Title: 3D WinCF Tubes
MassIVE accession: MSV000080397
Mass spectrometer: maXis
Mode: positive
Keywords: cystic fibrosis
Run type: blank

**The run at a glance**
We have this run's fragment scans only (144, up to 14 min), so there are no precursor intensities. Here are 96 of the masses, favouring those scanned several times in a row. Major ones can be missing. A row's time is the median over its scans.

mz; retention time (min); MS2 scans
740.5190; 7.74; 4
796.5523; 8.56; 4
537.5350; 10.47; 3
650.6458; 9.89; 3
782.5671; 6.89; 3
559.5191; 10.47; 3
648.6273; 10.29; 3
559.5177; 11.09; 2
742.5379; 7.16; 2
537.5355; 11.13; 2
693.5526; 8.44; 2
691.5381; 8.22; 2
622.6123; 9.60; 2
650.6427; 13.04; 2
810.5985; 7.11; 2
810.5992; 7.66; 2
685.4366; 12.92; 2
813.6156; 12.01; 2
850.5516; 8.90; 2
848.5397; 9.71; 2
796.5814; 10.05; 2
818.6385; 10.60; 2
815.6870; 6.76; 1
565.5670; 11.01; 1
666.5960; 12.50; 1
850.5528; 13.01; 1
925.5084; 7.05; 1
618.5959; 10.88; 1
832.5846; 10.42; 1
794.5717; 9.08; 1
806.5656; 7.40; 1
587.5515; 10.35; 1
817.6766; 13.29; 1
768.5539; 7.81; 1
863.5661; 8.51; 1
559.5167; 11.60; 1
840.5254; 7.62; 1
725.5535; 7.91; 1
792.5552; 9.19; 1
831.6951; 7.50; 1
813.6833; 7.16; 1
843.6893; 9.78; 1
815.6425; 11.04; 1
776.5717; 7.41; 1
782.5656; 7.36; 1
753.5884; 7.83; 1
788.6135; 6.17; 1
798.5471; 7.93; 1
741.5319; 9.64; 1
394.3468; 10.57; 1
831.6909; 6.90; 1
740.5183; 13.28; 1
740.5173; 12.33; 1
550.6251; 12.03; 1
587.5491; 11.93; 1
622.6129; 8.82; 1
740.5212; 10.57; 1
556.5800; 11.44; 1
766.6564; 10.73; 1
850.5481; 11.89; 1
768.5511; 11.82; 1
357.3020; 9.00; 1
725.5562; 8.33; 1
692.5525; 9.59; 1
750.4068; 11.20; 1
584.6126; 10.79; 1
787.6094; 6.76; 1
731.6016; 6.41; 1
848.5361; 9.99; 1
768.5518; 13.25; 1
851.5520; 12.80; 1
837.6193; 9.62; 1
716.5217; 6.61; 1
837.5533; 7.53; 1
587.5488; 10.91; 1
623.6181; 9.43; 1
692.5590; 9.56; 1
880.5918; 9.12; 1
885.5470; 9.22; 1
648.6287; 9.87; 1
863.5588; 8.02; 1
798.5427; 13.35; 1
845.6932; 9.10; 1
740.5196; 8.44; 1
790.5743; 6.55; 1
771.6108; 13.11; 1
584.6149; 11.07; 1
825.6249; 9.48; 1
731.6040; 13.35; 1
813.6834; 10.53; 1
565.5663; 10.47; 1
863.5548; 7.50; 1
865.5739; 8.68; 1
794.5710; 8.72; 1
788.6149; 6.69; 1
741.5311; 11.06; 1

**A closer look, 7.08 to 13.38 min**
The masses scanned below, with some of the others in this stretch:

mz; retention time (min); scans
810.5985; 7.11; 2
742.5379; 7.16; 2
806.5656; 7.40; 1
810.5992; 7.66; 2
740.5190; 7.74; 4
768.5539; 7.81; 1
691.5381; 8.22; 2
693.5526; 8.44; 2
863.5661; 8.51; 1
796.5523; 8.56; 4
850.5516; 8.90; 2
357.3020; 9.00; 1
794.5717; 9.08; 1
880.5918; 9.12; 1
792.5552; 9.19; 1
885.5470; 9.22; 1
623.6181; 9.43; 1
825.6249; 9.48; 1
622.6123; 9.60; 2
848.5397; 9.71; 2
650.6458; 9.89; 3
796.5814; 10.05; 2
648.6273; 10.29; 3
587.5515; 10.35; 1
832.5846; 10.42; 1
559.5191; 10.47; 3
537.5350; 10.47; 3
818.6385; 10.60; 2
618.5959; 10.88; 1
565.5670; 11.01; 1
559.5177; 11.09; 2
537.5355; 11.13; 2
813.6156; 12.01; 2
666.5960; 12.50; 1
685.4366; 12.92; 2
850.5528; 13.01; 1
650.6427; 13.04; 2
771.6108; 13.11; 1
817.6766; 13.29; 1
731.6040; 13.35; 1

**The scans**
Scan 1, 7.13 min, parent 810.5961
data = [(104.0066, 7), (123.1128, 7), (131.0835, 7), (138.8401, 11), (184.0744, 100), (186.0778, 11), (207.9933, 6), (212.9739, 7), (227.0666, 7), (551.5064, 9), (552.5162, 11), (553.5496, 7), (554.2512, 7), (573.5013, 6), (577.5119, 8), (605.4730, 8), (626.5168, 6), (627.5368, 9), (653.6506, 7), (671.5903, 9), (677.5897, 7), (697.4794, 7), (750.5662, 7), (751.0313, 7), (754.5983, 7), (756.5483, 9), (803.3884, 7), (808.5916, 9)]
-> phosphatidylcholine; PC 38:4; C46H84NO8P; [M+H]+.
Assigned peaks: 756.5483 C42H79NO8P+ (loss of C4H6); 697.4794 C39H70O8P+; 627.5368 C41H71O4+; 552.5162 C38H66NO+; 227.0666 C7H16O6P+

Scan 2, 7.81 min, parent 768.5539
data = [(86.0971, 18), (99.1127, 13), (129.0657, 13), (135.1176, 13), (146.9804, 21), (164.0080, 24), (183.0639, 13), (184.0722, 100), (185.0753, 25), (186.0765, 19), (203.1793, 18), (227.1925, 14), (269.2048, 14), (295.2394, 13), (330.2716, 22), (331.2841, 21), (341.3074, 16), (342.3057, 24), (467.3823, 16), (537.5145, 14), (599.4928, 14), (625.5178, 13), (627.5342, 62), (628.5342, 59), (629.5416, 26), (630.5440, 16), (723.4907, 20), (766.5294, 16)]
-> Composition C43H79NO8P+; not identified further.
Assigned peaks: 723.4907 C41H72O8P+ (loss of C2H7N); 630.5440 C40H72NO4+; 627.5342 C41H71O4+; 467.3823 C25H56O5P+; 331.2841 C19H39O4+; 203.1793 C15H23+; 183.0639 C9H11O4+; 135.1176 C10H15+; 86.0971 C5H12N+

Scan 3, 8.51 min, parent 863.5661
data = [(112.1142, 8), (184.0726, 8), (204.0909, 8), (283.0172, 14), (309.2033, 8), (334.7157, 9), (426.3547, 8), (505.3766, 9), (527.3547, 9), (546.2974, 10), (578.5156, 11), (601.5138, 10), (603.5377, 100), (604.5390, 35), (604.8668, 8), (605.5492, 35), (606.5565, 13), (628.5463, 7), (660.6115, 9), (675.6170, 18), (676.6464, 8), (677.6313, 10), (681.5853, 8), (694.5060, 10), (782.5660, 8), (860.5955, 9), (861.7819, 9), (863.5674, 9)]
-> Tentative composition C45H84O13P+.
Assigned peaks: 863.5674 precursor; 605.5492 C39H73O4+; 603.5377 C39H71O4+; 527.3547 C29H51O8+; 505.3766 C31H54O3P+; 309.2033 C18H29O4+

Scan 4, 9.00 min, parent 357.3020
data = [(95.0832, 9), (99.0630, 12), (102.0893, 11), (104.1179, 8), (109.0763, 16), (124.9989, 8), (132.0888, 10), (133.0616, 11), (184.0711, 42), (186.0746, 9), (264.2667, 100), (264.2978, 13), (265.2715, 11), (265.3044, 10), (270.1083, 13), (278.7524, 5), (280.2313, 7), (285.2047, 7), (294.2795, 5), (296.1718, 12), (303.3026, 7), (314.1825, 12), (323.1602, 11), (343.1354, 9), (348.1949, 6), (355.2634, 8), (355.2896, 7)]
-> No annotation.

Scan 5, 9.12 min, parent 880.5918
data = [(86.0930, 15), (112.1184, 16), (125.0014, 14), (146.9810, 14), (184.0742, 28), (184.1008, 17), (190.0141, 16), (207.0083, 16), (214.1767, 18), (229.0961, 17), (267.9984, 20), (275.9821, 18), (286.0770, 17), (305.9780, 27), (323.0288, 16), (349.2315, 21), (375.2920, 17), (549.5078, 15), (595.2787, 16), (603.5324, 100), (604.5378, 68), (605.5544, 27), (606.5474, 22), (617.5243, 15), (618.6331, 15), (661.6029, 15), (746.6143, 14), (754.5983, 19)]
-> Tentative composition C45H87NO13P+.
Assigned peaks: 746.6143 C42H84NO9+; 603.5324 C39H71O4+; 323.0288 C14H12O7P+; 267.9984 C10H7NO6P+; 229.0961 C11H18O3P+

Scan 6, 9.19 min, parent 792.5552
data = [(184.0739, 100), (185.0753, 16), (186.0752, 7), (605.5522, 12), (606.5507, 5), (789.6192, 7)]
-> Composition C45H79NO8P+; not identified further.
Assigned peaks: 605.5522 C39H73O4+; 186.0752 C8H12NO4+

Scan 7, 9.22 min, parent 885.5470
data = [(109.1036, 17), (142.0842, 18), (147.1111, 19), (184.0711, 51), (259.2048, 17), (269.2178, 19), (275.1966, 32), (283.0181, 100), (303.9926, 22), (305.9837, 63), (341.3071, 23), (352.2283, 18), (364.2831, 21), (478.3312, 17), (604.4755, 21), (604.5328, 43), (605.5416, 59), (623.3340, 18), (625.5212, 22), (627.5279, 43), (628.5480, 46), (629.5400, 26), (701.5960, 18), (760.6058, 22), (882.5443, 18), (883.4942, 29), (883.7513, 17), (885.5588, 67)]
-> No confident match or formula.

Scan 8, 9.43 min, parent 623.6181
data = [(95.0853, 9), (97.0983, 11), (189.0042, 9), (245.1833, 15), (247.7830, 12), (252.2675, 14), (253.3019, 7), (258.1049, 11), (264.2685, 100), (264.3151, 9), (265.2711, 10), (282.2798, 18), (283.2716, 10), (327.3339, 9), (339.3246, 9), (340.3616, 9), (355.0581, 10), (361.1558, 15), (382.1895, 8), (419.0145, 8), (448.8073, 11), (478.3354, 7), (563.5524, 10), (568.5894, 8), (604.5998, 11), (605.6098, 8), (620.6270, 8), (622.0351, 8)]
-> Tentatively the lipid Cer 40:1;O2 (C40H79NO3, [M+H]+). The selected precursor is its M+1 isotope peak.

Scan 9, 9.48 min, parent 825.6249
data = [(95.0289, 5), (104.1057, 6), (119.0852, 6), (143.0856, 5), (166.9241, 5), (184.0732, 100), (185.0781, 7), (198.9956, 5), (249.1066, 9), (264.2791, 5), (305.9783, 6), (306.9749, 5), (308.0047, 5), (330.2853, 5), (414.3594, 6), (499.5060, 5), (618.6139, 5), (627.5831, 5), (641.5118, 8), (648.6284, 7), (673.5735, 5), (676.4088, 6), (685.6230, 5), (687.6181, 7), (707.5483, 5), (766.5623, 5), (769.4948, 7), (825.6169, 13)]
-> Not annotated.

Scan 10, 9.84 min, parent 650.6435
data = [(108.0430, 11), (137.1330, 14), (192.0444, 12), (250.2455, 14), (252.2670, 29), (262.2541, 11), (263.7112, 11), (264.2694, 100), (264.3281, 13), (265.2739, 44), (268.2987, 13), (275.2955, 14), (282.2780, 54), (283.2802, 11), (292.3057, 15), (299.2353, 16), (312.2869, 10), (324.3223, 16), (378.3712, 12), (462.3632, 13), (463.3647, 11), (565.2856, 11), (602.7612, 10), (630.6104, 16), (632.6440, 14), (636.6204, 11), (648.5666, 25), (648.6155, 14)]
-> Fragments are those of a ceramide. Mass fits Cer 18:1;O2/24:0, C42H83NO3, as [M+H]+.
Assigned peaks: 378.3712 C25H48NO+; 324.3223 C21H42NO+; 312.2869 C19H38NO2+; 282.2780 C18H36NO+; 268.2987 C18H38N+; 264.2694 C18H34N+; 262.2541 C18H32N+; 252.2670 C17H34N+; 137.1330 C10H17+; 108.0430 C6H6NO+

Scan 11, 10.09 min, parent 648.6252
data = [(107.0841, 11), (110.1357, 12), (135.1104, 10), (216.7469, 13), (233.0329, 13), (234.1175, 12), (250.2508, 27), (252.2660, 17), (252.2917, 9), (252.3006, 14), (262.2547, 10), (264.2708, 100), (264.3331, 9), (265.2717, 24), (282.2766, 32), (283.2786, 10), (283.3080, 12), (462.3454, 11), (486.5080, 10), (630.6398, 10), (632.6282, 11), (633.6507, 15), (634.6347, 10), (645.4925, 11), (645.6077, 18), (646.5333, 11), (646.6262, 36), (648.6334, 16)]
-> Level 3: Cer 18:1;O2/24:1 | C42H81NO3 | [M+H]+. Double-bond positions are not determined.
Assigned peaks: 648.6334 precursor; 282.2766 C18H36NO+; 252.2660 C17H34N+; 250.2508 C17H32N+; 107.0841 C8H11+

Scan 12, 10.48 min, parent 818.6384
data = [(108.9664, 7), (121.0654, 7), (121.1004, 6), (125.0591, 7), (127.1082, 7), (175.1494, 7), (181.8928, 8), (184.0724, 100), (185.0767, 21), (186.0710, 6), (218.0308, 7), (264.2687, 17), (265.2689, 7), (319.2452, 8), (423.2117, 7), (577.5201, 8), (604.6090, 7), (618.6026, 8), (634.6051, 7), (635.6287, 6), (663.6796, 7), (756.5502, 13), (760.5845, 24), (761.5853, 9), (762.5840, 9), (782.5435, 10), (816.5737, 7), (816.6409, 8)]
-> Composition C47H90NNaO6P+; not identified further. Another ion of the same compound would help confirm this.
Assigned peaks: 264.2687 C18H34N+; 125.0591 C7H9O2+; 121.1004 C9H13+; 121.0654 C8H9O+

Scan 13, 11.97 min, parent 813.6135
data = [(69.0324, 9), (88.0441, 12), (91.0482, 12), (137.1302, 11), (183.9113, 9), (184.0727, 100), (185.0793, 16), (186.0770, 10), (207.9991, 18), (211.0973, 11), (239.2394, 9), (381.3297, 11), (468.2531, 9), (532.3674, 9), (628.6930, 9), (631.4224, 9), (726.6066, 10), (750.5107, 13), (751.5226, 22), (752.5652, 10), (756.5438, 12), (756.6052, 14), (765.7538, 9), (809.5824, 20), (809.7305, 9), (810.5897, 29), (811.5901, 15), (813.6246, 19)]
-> Tentative composition C45H86N2O8P+.
Assigned peaks: 207.9991 C5H7NO6P+; 69.0324 C4H5O+

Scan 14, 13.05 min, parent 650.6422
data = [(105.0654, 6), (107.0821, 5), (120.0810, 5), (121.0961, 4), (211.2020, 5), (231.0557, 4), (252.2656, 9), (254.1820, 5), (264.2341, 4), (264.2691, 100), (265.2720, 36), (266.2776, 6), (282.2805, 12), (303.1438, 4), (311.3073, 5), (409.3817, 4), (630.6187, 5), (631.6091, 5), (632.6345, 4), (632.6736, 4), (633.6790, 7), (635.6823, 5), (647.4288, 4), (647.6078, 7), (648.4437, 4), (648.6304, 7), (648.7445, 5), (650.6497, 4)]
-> Fragments are those of a ceramide. Mass fits Cer 18:1;O2/24:0, C42H83NO3, as [M+H]+.
Assigned peaks: 650.6497 precursor; 632.6345 C42H82NO2+ (loss of H2O); 282.2805 C18H36NO+; 264.2691 C18H34N+; 252.2656 C17H34N+; 120.0810 C8H10N+

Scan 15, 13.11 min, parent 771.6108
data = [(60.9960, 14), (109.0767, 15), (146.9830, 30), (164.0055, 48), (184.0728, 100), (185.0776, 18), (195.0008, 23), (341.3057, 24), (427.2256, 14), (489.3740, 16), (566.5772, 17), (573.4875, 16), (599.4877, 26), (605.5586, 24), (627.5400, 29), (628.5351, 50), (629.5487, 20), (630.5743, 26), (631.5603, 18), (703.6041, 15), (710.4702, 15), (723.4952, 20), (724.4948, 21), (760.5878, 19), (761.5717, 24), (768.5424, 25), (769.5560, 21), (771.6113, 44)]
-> No annotation.

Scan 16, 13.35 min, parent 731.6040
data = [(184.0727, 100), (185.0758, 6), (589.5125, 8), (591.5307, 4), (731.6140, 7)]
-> Level 3: SM 36:1;O2 | C41H83N2O6P | [M+H]+. Only the total of carbons and double bonds is known.

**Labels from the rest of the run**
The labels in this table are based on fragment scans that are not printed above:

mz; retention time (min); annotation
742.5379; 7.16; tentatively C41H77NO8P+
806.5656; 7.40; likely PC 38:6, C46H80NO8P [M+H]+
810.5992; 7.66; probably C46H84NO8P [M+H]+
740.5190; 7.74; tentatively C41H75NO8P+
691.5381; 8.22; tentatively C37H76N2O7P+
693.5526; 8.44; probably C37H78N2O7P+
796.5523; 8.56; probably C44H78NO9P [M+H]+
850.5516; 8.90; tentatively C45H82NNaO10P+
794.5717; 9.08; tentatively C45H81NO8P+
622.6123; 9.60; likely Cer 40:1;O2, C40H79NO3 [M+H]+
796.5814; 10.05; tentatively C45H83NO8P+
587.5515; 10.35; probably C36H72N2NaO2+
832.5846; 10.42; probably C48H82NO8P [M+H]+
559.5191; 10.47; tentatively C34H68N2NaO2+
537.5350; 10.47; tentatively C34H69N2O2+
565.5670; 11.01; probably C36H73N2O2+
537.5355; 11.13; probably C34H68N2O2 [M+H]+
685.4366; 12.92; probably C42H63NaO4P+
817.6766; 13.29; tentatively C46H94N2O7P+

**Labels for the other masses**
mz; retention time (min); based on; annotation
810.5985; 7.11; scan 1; PC 38:4, C46H84NO8P [M+H]+
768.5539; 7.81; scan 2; C43H79NO8P+
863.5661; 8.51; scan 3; tentatively C45H84O13P+
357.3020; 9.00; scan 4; unlabelled
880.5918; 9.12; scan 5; tentatively C45H87NO13P+
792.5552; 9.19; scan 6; C45H79NO8P+
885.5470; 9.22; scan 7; unlabelled
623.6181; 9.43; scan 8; perhaps an isotope peak of C40H80NO3+
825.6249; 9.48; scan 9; unlabelled
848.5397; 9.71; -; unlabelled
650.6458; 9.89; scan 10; Cer 18:1;O2/24:0, C42H83NO3 [M+H]+
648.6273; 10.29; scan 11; Cer 18:1;O2/24:1, C42H81NO3 [M+H]+
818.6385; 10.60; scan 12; probably C47H90NNaO6P+
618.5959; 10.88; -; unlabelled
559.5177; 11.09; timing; probably [M+Na]+ of the molecule that gives 537.5355 (C34H68N2O2)
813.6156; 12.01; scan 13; tentatively C45H86N2O8P+
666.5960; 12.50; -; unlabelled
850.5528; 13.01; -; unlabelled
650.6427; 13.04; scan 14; Cer 18:1;O2/24:0, C42H83NO3 [M+H]+
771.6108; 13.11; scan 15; unlabelled
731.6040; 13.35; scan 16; SM 36:1;O2, C41H83N2O6P [M+H]+

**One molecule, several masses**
- At 11.13 min, 2 masses probably come from one molecule, C34H68N2O2: 537.5355 [M+H]+ and 559.5177 [M+Na]+.